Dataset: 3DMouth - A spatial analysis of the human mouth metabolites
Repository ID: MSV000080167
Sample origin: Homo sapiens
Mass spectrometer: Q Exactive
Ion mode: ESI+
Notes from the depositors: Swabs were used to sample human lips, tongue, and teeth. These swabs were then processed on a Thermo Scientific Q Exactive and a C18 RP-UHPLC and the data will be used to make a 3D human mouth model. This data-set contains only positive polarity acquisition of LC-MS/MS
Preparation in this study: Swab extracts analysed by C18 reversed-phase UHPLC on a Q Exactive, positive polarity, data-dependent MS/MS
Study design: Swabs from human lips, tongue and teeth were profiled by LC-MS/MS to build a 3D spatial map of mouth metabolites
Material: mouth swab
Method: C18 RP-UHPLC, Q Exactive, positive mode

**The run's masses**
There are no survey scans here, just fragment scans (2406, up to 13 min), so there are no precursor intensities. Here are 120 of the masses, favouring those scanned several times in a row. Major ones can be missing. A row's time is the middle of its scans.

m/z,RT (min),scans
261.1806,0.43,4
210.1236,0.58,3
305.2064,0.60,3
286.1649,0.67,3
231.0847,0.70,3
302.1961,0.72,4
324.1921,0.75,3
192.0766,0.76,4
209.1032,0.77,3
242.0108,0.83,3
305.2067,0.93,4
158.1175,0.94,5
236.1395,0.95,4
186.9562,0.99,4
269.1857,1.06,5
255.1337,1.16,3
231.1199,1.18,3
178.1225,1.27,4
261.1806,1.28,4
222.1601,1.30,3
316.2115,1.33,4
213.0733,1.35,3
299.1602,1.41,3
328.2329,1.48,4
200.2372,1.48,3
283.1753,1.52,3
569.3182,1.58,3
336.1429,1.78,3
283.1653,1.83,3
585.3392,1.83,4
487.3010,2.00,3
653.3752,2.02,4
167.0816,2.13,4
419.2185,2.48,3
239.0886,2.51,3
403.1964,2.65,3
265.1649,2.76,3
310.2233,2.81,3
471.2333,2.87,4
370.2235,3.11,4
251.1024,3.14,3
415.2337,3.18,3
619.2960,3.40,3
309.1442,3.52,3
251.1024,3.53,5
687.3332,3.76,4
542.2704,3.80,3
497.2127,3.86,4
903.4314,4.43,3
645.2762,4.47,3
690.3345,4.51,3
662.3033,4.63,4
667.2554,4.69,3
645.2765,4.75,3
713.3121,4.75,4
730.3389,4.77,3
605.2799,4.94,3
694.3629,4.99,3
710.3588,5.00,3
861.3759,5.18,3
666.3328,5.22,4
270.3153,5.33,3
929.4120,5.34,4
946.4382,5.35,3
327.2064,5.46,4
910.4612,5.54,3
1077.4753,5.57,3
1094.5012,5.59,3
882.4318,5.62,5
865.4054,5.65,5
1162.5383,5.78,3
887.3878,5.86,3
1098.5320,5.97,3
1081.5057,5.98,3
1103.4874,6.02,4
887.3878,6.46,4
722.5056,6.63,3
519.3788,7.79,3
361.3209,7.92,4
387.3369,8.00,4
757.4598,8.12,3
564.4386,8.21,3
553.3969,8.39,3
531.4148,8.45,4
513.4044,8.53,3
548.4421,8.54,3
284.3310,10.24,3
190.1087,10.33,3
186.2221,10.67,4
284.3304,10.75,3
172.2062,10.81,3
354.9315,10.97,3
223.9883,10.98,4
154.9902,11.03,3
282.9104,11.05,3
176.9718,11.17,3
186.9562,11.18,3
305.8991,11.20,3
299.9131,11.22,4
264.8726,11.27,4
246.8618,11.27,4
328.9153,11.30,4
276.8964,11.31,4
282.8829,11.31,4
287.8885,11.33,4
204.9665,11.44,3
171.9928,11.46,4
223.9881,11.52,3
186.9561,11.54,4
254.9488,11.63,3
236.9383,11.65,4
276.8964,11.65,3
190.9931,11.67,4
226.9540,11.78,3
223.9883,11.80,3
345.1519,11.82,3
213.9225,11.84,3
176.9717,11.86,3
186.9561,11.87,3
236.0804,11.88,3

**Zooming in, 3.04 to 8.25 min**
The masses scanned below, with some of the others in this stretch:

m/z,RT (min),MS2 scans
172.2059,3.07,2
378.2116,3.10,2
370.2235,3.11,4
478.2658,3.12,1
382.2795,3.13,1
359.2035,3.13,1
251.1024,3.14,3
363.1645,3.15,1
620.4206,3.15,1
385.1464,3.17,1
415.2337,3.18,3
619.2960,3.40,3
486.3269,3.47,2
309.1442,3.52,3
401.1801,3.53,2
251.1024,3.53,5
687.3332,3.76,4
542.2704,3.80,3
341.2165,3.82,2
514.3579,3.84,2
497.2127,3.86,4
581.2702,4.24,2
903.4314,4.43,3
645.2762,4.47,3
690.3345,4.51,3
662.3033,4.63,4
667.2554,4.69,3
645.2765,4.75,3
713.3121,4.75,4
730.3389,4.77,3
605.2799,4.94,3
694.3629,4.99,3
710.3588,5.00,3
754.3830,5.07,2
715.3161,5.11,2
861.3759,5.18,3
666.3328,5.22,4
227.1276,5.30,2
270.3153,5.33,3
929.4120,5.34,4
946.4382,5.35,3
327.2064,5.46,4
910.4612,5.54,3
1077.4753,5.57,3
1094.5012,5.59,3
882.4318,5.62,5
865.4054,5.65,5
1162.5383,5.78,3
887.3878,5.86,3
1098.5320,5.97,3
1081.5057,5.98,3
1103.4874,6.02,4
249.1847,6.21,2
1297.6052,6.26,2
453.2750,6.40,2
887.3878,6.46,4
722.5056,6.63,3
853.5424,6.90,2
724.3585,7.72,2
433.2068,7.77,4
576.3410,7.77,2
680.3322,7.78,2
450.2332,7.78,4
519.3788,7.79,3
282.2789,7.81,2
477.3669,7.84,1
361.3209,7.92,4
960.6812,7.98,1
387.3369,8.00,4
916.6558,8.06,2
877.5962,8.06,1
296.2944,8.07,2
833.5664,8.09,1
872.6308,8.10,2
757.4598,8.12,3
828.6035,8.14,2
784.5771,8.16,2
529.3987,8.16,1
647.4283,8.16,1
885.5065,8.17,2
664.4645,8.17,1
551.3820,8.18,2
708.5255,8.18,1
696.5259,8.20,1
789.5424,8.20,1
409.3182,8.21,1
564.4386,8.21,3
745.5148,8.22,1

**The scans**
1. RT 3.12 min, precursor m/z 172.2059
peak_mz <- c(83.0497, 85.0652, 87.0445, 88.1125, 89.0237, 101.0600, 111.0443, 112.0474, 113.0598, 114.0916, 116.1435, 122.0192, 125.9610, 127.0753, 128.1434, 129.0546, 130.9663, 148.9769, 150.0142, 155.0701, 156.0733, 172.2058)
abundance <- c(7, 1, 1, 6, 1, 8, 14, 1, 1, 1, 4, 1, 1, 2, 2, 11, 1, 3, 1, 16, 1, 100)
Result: Ion formula probably C11H26N+. The call may need more than this one scan.

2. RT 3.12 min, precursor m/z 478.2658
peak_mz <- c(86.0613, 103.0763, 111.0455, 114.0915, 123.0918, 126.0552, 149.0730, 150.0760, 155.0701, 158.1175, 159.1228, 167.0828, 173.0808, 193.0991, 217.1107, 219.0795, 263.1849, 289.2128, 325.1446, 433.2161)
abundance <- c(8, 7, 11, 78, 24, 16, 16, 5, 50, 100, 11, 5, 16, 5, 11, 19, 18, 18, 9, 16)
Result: Ion formula probably C22H40NO10+. This ion alone may not settle the call.
Peak formulas, by exact mass:
  263.1849 C13H27O5+
  219.0795 C16H11O+
  158.1175 C8H16NO2+
  126.0552 C6H8NO2+
  114.0915 C6H12NO+
  111.0455 C6H7O2+
  103.0763 C5H11O2+
  86.0613 C4H8NO+

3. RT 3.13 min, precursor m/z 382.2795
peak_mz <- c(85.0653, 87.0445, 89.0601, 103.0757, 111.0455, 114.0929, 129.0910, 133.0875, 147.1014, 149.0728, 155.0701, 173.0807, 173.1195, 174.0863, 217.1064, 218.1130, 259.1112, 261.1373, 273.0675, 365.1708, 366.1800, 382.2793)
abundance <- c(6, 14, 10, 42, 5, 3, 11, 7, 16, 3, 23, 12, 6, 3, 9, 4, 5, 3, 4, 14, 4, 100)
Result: Ranked ion formulas (unconfirmed): C18H40NO7+ 0.52. Assuming C18H40NO7+: assigned product ions: 147.1014 C7H15O3+, 133.0875 C6H13O3+, 129.0910 C7H13O2+, 111.0455 C6H7O2+, 103.0757 C5H11O2+, 89.0601 C4H9O2+, 87.0445 C4H7O2+, 85.0653 C5H9O+.

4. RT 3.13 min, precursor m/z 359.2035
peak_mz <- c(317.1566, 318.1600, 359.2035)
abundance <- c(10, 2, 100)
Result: Ion C16H32NaO7+, likely [M+Na]+ of C16H32O7; structure open. This scan alone may not settle the call.
Peak formulas, by exact mass:
  359.2035 precursor
  317.1566 C13H26NaO7+
Structure candidates for C16H32O7 [M+Na]+, most likely first:
  C=CCOCCOCCOCCOCCOCCOCCOC (0.20)
  something else (0.80)

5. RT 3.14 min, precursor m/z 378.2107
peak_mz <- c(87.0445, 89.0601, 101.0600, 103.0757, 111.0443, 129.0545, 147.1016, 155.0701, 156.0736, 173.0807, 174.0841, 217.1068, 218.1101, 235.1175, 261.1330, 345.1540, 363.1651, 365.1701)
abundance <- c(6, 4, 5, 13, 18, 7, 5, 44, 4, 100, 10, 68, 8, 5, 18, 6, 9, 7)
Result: Ion formula probably C17H32NO8+.
Peak formulas, by exact mass:
  261.1330 C12H21O6+
  235.1175 C10H19O6+
  217.1068 C10H17O5+
  147.1016 C7H15O3+
  129.0545 C6H9O3+
  111.0443 C6H7O2+
  103.0757 C5H11O2+
  101.0600 C5H9O2+
  89.0601 C4H9O2+
  87.0445 C4H7O2+

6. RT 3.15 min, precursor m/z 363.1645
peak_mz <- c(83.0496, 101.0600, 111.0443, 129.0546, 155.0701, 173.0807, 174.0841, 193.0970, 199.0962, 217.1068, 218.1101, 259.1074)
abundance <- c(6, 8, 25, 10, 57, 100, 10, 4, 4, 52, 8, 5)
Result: Tentatively O=C(O)CCCCC(=O)OCCOCCOC(=O)CCCCC(=O)O (C16H26O9, [M+H]+). Likely class: Carboxylic acids and derivatives.
Peak formulas, by exact mass:
  217.1068 C10H17O5+
  199.0962 C10H15O4+
  129.0546 C6H9O3+
  111.0443 C6H7O2+
  101.0600 C5H9O2+
  83.0496 C5H7O+
Structure candidates for C16H26O9 [M+H]+, most likely first:
  O=C(O)CCCCC(=O)OCCOCCOC(=O)CCCCC(=O)O (0.57)
  something else (0.43)

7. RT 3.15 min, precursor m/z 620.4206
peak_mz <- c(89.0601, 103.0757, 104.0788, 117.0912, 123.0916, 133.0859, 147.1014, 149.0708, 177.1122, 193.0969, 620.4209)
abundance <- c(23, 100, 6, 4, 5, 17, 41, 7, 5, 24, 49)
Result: Ion C28H62NO13+, likely [M+NH4]+ of C28H58O13; structure open.
Peak formulas, by exact mass:
  620.4209 precursor
  177.1122 C8H17O4+
  147.1014 C7H15O3+
  133.0859 C6H13O3+
  117.0912 C6H13O2+
  103.0757 C5H11O2+
  89.0601 C4H9O2+

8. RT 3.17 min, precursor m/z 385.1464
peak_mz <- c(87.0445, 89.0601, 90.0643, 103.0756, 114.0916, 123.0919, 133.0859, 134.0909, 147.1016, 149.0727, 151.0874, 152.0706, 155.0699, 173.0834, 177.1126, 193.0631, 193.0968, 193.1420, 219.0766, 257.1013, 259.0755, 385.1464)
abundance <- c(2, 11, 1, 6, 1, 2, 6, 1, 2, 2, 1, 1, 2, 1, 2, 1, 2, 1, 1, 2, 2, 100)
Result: Comes out with scan 6, and together they fit one molecule, C16H26O9, as [M+H]+ there and [M+Na]+ here. So this ion is probably C16H26NaO9+.
Peak formulas, by exact mass:
  385.1464 precursor
  193.1420 C9H21O4+
  177.1126 C8H17O4+
  147.1016 C7H15O3+
  133.0859 C6H13O3+
  103.0756 C5H11O2+
  89.0601 C4H9O2+
  87.0445 C4H7O2+

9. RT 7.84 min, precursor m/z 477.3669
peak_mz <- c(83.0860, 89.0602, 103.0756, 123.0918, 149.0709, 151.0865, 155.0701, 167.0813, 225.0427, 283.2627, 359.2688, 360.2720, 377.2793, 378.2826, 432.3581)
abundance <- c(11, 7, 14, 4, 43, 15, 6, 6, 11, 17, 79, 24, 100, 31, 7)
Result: Ion formula probably C28H49N2O4+.
Peak formulas, by exact mass:
  377.2793 C22H37N2O3+
  359.2688 C22H35N2O2+
  283.2627 C18H35O2+
  167.0813 C8H11N2O2+
  151.0865 C8H11N2O+
  149.0709 C8H9N2O+
  123.0918 C7H11N2+
  103.0756 C5H11O2+
  83.0860 C6H11+

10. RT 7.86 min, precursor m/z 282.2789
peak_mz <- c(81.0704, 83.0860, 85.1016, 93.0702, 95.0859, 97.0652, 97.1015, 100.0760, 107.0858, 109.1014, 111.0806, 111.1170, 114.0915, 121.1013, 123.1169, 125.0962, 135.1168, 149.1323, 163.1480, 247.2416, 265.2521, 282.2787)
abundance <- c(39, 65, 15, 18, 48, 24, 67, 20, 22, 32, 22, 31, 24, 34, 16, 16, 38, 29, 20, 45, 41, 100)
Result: A weak lead: FA 18:1 amide, C18H35NO, [M+H]+.
Peak formulas, by exact mass:
  282.2787 precursor
  265.2521 C18H33O+
  247.2416 C18H31+
  149.1323 C11H17+
  135.1168 C10H15+
  125.0962 C8H13O+
  123.1169 C9H15+
  121.1013 C9H13+
  114.0915 C6H12NO+
  111.1170 C8H15+
  111.0806 C7H11O+
  109.1014 C8H13+
  107.0858 C8H11+
  100.0760 C5H10NO+
  97.1015 C7H13+
  97.0652 C6H9O+
  95.0859 C7H11+
  93.0702 C7H9+
  85.1016 C6H13+
  83.0860 C6H11+
  81.0704 C6H9+

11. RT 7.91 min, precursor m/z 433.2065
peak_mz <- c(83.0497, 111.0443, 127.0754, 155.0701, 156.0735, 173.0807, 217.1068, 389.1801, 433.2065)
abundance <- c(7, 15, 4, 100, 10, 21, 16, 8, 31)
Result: Tentatively 1,4,7,14,17,20-hexaoxacyclohexacosane-8,13,21,26-tetrone, O=C1CCCCC(=O)OCCOCCOC(=O)CCCCC(=O)OCCOCCO1 (C20H32O10, [M+H]+).
Peak formulas, by exact mass:
  433.2065 precursor
  389.1801 C18H29O9+
  217.1068 C10H17O5+
  127.0754 C7H11O2+
  111.0443 C6H7O2+
  83.0497 C5H7O+
Structure candidates for C20H32O10 [M+H]+, most likely first:
  1,4,7,14,17,20-hexaoxacyclohexacosane-8,13,21,26-tetrone, O=C1CCCCC(=O)OCCOCCOC(=O)CCCCC(=O)OCCOCCO1 (0.67)
  something else (0.33)

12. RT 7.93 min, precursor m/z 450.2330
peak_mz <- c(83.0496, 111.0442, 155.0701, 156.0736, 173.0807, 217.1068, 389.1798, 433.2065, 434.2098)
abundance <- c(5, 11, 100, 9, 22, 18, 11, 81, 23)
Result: Likely 1,4,7,14,17,20-hexaoxacyclohexacosane-8,13,21,26-tetrone, O=C1CCCCC(=O)OCCOCCOC(=O)CCCCC(=O)OCCOCCO1 (C20H32O10, [M+NH4]+).
Peak formulas, by exact mass:
  433.2065 C20H33O10+
  389.1798 C18H29O9+
  217.1068 C10H17O5+
  111.0442 C6H7O2+
  83.0496 C5H7O+
Structure candidates for C20H32O10 [M+NH4]+, most likely first:
  1,4,7,14,17,20-hexaoxacyclohexacosane-8,13,21,26-tetrone, O=C1CCCCC(=O)OCCOCCOC(=O)CCCCC(=O)OCCOCCO1 (0.74)
  something else (0.26)

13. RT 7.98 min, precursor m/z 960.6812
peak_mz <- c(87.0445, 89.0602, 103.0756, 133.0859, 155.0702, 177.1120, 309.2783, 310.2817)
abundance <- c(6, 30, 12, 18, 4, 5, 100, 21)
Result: Small ions: 89.0602 C4H9O2+, 87.0445 C4H7O2+.

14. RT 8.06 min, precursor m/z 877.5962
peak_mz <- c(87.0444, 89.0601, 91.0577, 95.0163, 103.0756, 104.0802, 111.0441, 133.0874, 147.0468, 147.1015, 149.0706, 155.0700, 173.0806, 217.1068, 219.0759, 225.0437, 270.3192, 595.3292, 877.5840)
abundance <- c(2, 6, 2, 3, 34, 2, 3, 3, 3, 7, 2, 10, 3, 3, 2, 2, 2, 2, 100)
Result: Ion C44H86NaO15+, likely [M+Na]+ of C44H86O15; structure open. This ion alone may not settle the call.
Peak formulas, by exact mass:
  877.5840 precursor
  147.1015 C7H15O3+
  133.0874 C6H13O3+
  111.0441 C6H7O2+
  103.0756 C5H11O2+
  89.0601 C4H9O2+
  87.0444 C4H7O2+

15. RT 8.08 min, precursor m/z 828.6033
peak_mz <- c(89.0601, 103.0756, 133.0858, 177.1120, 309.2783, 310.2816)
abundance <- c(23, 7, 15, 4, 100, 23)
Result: [M+NH4]+ of C42H82O14; a weak lead is CCCCCCCCC=CCCCCCCCC(=O)OCCOCCOCCOCCOCCOCCOCCOCCOCCOCCOCCOCCO or something close to it.
Peak formulas, by exact mass:
  309.2783 C20H37O2+
  177.1120 C8H17O4+
  133.0858 C6H13O3+
  103.0756 C5H11O2+
  89.0601 C4H9O2+

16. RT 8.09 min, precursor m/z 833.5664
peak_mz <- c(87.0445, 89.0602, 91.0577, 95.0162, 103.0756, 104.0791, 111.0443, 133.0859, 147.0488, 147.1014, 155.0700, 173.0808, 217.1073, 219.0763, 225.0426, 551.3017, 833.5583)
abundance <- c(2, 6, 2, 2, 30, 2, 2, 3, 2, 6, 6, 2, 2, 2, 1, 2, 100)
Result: [M+Na]+ of C42H82O14; a weak lead is CCCCCCCCC=CCCCCCCCC(=O)OCCOCCOCCOCCOCCOCCOCCOCCOCCOCCOCCOCCO or something close to it. This ion alone may not settle the call.
Peak formulas, by exact mass:
  833.5583 precursor
  147.1014 C7H15O3+
  133.0859 C6H13O3+
  111.0443 C6H7O2+
  103.0756 C5H11O2+
  89.0602 C4H9O2+
  87.0445 C4H7O2+

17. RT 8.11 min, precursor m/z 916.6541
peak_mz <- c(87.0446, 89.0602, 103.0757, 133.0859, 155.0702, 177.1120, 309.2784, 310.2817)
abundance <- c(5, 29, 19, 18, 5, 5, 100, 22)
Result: Likely CCCCCCCCC=CCCCCCCCC(=O)OCCOCCOCCOCCOCCOCCOCCOCCOCCOCCOCCOCCOCCOCCO or a close isomer (C46H90O16, [M+NH4]+).
Peak formulas, by exact mass:
  309.2784 C20H37O2+
  177.1120 C8H17O4+
  133.0859 C6H13O3+
  103.0757 C5H11O2+
  89.0602 C4H9O2+
  87.0446 C4H7O2+

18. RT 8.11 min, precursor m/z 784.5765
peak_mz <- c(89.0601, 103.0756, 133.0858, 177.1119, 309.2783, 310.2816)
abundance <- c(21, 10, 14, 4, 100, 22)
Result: Ion C40H82NO13+, likely [M+NH4]+ of C40H78O13; structure open.
Peak formulas, by exact mass:
  309.2783 C20H37O2+
  177.1119 C8H17O4+
  133.0858 C6H13O3+
  103.0756 C5H11O2+
  89.0601 C4H9O2+
Structure candidates for C40H78O13 [M+NH4]+, most likely first:
  CCCCCCCCC=CCCCCCCCC(=O)OCCOCCOCCOCCOCCOCCOCCOCCOCCOCCOCCO (in silico) (0.11)
  something else (0.89)

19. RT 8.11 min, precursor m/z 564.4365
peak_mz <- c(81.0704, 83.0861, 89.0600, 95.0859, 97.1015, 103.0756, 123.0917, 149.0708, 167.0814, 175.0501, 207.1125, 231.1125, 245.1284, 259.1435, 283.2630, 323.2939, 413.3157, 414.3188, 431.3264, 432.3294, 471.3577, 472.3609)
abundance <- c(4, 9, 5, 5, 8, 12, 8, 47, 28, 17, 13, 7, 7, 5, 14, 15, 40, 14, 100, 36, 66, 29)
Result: Ion formula probably C32H58N3O5+. This ion alone may not settle the call.
Peak formulas, by exact mass:
  471.3577 C29H47N2O3+
  431.3264 C26H43N2O3+
  323.2939 C21H39O2+
  283.2630 C18H35O2+
  259.1435 C15H19N2O2+
  245.1284 C14H17N2O2+
  231.1125 C13H15N2O2+
  207.1125 C11H15N2O2+
  175.0501 C9H7N2O2+
  167.0814 C8H11N2O2+
  149.0708 C8H9N2O+
  123.0917 C7H11N2+
  103.0756 C5H11O2+
  97.1015 C7H13+
  95.0859 C7H11+
  83.0861 C6H11+
  81.0704 C6H9+

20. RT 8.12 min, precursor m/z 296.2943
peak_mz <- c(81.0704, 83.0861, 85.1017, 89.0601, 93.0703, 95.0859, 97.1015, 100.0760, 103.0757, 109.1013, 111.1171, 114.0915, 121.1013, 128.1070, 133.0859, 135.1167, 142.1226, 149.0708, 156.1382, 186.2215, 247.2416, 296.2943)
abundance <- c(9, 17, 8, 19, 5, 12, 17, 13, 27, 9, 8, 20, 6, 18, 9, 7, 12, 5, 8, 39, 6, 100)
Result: Ion C19H38NO+, likely [M+H]+ of C19H37NO; structure open.
Peak formulas, by exact mass:
  296.2943 precursor
  247.2416 C18H31+
  186.2215 C12H28N+
  156.1382 C9H18NO+
  142.1226 C8H16NO+
  135.1167 C10H15+
  128.1070 C7H14NO+
  121.1013 C9H13+
  114.0915 C6H12NO+
  111.1171 C8H15+
  109.1013 C8H13+
  100.0760 C5H10NO+
  97.1015 C7H13+
  95.0859 C7H11+
  93.0703 C7H9+
  85.1017 C6H13+
  83.0861 C6H11+
  81.0704 C6H9+

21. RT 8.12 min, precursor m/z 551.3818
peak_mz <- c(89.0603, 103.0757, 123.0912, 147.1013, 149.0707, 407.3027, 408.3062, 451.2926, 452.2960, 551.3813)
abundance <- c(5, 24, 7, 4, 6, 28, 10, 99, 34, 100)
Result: Ion formula probably C32H52N2NaO4+. This ion alone may not settle the call.
Peak formulas, by exact mass:
  551.3813 precursor
  451.2926 C26H40N2NaO3+
  149.0707 C8H9N2O+
  147.1013 C7H15O3+
  123.0912 C7H11N2+
  103.0757 C5H11O2+

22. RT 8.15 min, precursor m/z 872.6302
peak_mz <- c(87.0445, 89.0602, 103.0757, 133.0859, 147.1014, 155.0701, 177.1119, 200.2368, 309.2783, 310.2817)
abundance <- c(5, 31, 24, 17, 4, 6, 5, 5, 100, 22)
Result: Ion C44H90NO15+, likely [M+NH4]+ of C44H86O15; structure open.
Peak formulas, by exact mass:
  309.2783 C20H37O2+
  200.2368 C13H30N+
  177.1119 C8H17O4+
  147.1014 C7H15O3+
  133.0859 C6H13O3+
  103.0757 C5H11O2+
  89.0602 C4H9O2+
  87.0445 C4H7O2+
Structure candidates for C44H86O15 [M+NH4]+, most likely first:
  CCCCCCCCC=CCCCCCCCC(=O)OCCOCCOCCOCCOCCOCCOCCOCCOCCOCCOCCOCCOCCO (in silico) (0.21)
  something else (0.79)

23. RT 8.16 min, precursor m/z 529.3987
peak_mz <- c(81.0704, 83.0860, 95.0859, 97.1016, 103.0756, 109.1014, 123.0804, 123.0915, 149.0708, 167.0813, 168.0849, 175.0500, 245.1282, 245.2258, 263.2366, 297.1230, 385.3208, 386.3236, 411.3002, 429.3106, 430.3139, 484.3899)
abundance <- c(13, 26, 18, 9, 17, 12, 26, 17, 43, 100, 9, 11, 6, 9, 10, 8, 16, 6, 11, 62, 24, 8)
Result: Ion formula probably C32H53N2O4+.
Peak formulas, by exact mass:
  429.3106 C26H41N2O3+
  411.3002 C26H39N2O2+
  385.3208 C25H41N2O+
  263.2366 C18H31O+
  245.2258 C18H29+
  245.1282 C14H17N2O2+
  175.0500 C9H7N2O2+
  167.0813 C8H11N2O2+
  149.0708 C8H9N2O+
  123.0915 C7H11N2+
  123.0804 C8H11O+
  109.1014 C8H13+
  103.0756 C5H11O2+
  97.1016 C7H13+
  95.0859 C7H11+
  83.0860 C6H11+
  81.0704 C6H9+

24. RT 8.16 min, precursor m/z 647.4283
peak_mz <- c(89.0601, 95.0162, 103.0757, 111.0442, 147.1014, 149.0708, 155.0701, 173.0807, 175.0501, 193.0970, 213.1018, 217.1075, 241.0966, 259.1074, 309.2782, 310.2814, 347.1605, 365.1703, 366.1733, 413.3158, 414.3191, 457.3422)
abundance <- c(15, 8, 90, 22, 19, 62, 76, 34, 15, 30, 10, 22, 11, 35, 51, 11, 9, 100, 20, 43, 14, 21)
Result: Ranked ion formulas (unconfirmed): C36H59N2O8+ 0.66. Top candidate: [M+H]+ of C36H58N2O8. Assuming C36H59N2O8+: assigned product ions: 457.3422 C28H45N2O3+, 413.3158 C26H41N2O2+, 365.1703 C18H25N2O6+, 347.1605 C18H23N2O5+, 309.2782 C20H37O2+, 259.1074 C14H15N2O3+, 241.0966 C14H13N2O2+, 217.1075 C10H17O5+, 213.1018 C13H13N2O+, 193.0970 C10H13N2O2+, 175.0501 C9H7N2O2+, 149.0708 C8H9N2O+, 147.1014 C7H15O3+, 111.0442 C6H7O2+, 103.0757 C5H11O2+.

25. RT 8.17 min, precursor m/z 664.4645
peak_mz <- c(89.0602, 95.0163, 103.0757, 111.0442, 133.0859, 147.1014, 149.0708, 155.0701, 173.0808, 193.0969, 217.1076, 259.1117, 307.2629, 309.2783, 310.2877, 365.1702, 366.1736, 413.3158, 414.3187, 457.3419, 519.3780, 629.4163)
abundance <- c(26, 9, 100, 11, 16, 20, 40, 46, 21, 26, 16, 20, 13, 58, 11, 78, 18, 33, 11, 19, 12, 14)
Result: Ion formula probably C42H64O4P+. What was isolated is the M+1 isotope of that ion.

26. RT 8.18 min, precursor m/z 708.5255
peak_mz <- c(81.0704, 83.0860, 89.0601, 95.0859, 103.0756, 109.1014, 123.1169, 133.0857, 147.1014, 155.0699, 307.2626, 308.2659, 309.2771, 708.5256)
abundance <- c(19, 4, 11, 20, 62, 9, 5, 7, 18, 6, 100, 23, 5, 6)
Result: Ion C37H74NO11+, likely [M+NH4]+ of C37H70O11; structure open.
Peak formulas, by exact mass:
  708.5256 precursor
  309.2771 C20H37O2+
  307.2626 C20H35O2+
  147.1014 C7H15O3+
  123.1169 C9H15+
  109.1014 C8H13+
  103.0756 C5H11O2+
  95.0859 C7H11+
  83.0860 C6H11+
  81.0704 C6H9+
Structure candidates for C37H70O11 [M+NH4]+, most likely first:
  CCCCCC=CCC=CCCCCCCCC(=O)OCCOCCOCCOCCOCCOCCOCCOCCOCCOC (in silico) (0.14)
  something else (0.86)

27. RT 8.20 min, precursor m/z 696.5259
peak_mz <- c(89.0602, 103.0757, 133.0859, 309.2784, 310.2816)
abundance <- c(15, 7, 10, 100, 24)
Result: [M+NH4]+ of C36H70O11; a weak lead is CCCCCCCCC=CCCCCCCCC(=O)OCCOCCOCCOCCOCCOCCOCCOCCOCCO or something close to it. Likely class: Fatty Acyls.
Peak formulas, by exact mass:
  309.2784 C20H37O2+
  133.0859 C6H13O3+
  103.0757 C5H11O2+
  89.0602 C4H9O2+

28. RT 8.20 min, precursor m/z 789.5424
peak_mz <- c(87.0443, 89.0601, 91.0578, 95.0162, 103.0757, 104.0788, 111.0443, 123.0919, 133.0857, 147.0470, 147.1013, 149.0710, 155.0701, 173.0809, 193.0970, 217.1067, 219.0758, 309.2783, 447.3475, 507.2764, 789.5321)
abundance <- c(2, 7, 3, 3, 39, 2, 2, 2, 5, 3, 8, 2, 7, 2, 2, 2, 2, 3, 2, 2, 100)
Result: Ion C40H78NaO13+, likely [M+Na]+ of C40H78O13; structure open. This ion alone may not settle the call.
Peak formulas, by exact mass:
  789.5321 precursor
  447.3475 C26H48NaO4+
  147.1013 C7H15O3+
  133.0857 C6H13O3+
  111.0443 C6H7O2+
  103.0757 C5H11O2+
  89.0601 C4H9O2+
  87.0443 C4H7O2+

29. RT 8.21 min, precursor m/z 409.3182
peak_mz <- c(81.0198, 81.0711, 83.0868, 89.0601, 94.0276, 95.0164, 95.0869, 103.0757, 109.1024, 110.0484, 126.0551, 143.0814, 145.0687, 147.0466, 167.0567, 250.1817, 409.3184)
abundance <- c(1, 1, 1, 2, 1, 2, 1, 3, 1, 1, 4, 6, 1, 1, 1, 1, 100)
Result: Composition C25H42N2NaO+; not identified further. This ion alone may not settle the call.

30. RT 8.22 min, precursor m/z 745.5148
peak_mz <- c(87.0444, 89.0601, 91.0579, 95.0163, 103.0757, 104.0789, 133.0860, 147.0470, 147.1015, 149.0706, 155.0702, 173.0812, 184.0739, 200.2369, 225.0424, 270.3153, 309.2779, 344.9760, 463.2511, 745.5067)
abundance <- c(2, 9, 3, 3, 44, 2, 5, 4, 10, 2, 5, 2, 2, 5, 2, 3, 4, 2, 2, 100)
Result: Ion C38H74NaO12+, likely [M+Na]+ of C38H74O12; structure open. This ion alone may not settle the call.
Peak formulas, by exact mass:
  745.5067 precursor
  147.1015 C7H15O3+
  133.0860 C6H13O3+
  103.0757 C5H11O2+
  89.0601 C4H9O2+
  87.0444 C4H7O2+

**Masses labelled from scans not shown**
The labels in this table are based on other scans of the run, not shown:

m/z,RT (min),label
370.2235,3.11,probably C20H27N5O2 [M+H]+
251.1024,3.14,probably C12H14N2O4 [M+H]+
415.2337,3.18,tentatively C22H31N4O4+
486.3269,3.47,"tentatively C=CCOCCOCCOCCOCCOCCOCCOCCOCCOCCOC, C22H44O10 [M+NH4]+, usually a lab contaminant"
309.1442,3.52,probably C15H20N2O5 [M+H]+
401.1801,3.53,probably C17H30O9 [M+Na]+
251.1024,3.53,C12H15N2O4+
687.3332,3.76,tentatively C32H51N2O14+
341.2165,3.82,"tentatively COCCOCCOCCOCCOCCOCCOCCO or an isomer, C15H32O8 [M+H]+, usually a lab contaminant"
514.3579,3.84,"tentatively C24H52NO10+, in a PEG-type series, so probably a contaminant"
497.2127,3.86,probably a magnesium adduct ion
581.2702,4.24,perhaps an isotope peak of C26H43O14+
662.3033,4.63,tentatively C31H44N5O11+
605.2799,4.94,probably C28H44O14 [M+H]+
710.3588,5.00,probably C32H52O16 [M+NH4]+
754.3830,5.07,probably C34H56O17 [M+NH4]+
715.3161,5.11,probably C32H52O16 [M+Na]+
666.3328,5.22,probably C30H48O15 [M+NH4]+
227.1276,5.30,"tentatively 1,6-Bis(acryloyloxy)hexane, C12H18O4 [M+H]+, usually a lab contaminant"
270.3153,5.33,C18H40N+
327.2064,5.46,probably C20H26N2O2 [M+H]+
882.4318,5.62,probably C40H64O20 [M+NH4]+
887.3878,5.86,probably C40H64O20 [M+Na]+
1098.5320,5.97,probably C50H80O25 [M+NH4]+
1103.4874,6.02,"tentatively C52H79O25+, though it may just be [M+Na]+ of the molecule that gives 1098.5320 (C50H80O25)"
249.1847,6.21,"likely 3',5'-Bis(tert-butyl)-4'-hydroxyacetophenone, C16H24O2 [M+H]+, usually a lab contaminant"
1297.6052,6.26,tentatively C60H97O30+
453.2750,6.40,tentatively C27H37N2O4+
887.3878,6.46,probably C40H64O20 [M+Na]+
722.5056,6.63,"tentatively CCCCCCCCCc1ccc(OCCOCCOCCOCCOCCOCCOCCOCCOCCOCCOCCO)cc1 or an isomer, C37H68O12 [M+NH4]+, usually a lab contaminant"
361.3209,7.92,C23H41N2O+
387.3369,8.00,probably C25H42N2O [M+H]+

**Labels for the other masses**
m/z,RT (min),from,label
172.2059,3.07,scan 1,tentatively C11H26N+
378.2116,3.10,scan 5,tentatively C17H32NO8+
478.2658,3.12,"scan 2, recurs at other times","tentatively C22H40NO10+ (perhaps background, or a peak's tail)"
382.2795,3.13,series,"probably an ethoxylated polymer, in a series with steps of C2H4O"
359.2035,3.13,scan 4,probably C16H32O7 [M+Na]+
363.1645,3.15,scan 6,"tentatively O=C(O)CCCCC(=O)OCCOCCOC(=O)CCCCC(=O)O, C16H26O9 [M+H]+, usually a lab contaminant"
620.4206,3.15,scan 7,probably C28H58O13 [M+NH4]+
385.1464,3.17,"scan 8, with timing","probably [M+Na]+ of the molecule that gives 363.1645 (tentatively O=C(O)CCCCC(=O)OCCOCCOC(=O)CCCCC(=O)O), usually a lab contaminant"
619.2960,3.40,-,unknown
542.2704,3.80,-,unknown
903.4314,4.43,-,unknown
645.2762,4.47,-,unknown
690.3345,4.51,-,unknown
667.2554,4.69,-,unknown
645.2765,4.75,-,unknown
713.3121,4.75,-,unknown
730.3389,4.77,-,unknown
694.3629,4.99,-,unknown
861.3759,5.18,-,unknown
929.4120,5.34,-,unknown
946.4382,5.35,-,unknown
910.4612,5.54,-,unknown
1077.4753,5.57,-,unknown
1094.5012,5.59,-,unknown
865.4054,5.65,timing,probably [M+H]+ of the molecule that gives 882.4318 (C40H64O20)
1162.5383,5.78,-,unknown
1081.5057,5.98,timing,probably [M+H]+ of the molecule that gives 1098.5320 (C50H80O25)
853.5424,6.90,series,"probably an ethoxylated polymer, in a series with steps of C2H4O"
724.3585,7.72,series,"probably an ethoxylated polymer, in a series with steps of C2H4O"
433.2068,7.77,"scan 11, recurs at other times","tentatively 1,4,7,14,17,20-hexaoxacyclohexacosane-8,13,21,26-tetrone, C20H32O10 [M+H]+, usually a lab contaminant (perhaps background, or a peak's tail)"
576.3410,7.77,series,"probably an ethoxylated polymer, in a series with steps of C2H4O"
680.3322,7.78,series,"probably an ethoxylated polymer, in a series with steps of C2H4O"
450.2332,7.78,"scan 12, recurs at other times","likely 1,4,7,14,17,20-hexaoxacyclohexacosane-8,13,21,26-tetrone, C20H32O10 [M+NH4]+, usually a lab contaminant (perhaps background, or a peak's tail)"
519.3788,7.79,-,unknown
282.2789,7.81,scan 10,"tentatively FA 18:1 amide, C18H35NO [M+H]+, usually a lab contaminant"
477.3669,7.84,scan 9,tentatively C28H49N2O4+
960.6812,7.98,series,"probably an ethoxylated polymer, in a series with steps of C2H4O"
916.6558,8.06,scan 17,"likely CCCCCCCCC=CCCCCCCCC(=O)OCCOCCOCCOCCOCCOCCOCCOCCOCCOCCOCCOCCOCCOCCO or an isomer, C46H90O16 [M+NH4]+, usually a lab contaminant"
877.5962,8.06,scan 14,probably C44H86O15 [M+Na]+
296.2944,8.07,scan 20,probably C19H37NO [M+H]+
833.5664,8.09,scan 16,"tentatively CCCCCCCCC=CCCCCCCCC(=O)OCCOCCOCCOCCOCCOCCOCCOCCOCCOCCOCCOCCO or an isomer, C42H82O14 [M+Na]+, usually a lab contaminant"
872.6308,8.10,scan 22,"probably C44H86O15 [M+NH4]+, in a PEG-type series, so probably a contaminant"
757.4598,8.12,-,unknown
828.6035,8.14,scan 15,"tentatively CCCCCCCCC=CCCCCCCCC(=O)OCCOCCOCCOCCOCCOCCOCCOCCOCCOCCOCCOCCO or an isomer, C42H82O14 [M+NH4]+, usually a lab contaminant"
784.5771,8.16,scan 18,"probably C40H78O13 [M+NH4]+, in a PEG-type series, so probably a contaminant"
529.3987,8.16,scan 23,tentatively C32H53N2O4+
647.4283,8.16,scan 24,unknown
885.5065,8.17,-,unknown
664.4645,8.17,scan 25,perhaps an isotope peak of C42H64O4P+
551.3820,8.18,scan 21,tentatively C32H52N2NaO4+
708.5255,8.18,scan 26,probably C37H70O11 [M+NH4]+
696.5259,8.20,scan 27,"tentatively CCCCCCCCC=CCCCCCCCC(=O)OCCOCCOCCOCCOCCOCCOCCOCCOCCO or an isomer, C36H70O11 [M+NH4]+, usually a lab contaminant"
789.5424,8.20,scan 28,probably C40H78O13 [M+Na]+
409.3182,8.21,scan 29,probably C25H42N2NaO+
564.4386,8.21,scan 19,tentatively C32H58N3O5+
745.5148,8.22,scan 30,probably C38H74O12 [M+Na]+

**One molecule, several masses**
- At 3.15 min, 2 masses probably come from one molecule, tentatively O=C(O)CCCCC(=O)OCCOCCOC(=O)CCCCC(=O)O (C16H26O9), usually a lab contaminant: 363.1645 [M+H]+ and 385.1464 [M+Na]+.
- At 5.62 min, 2 masses probably come from one molecule, C40H64O20: 882.4318 [M+NH4]+ and 865.4054 [M+H]+.
- At 5.97 min, 2 masses probably come from one molecule, C50H80O25: 1098.5320 [M+NH4]+ and 1081.5057 [M+H]+.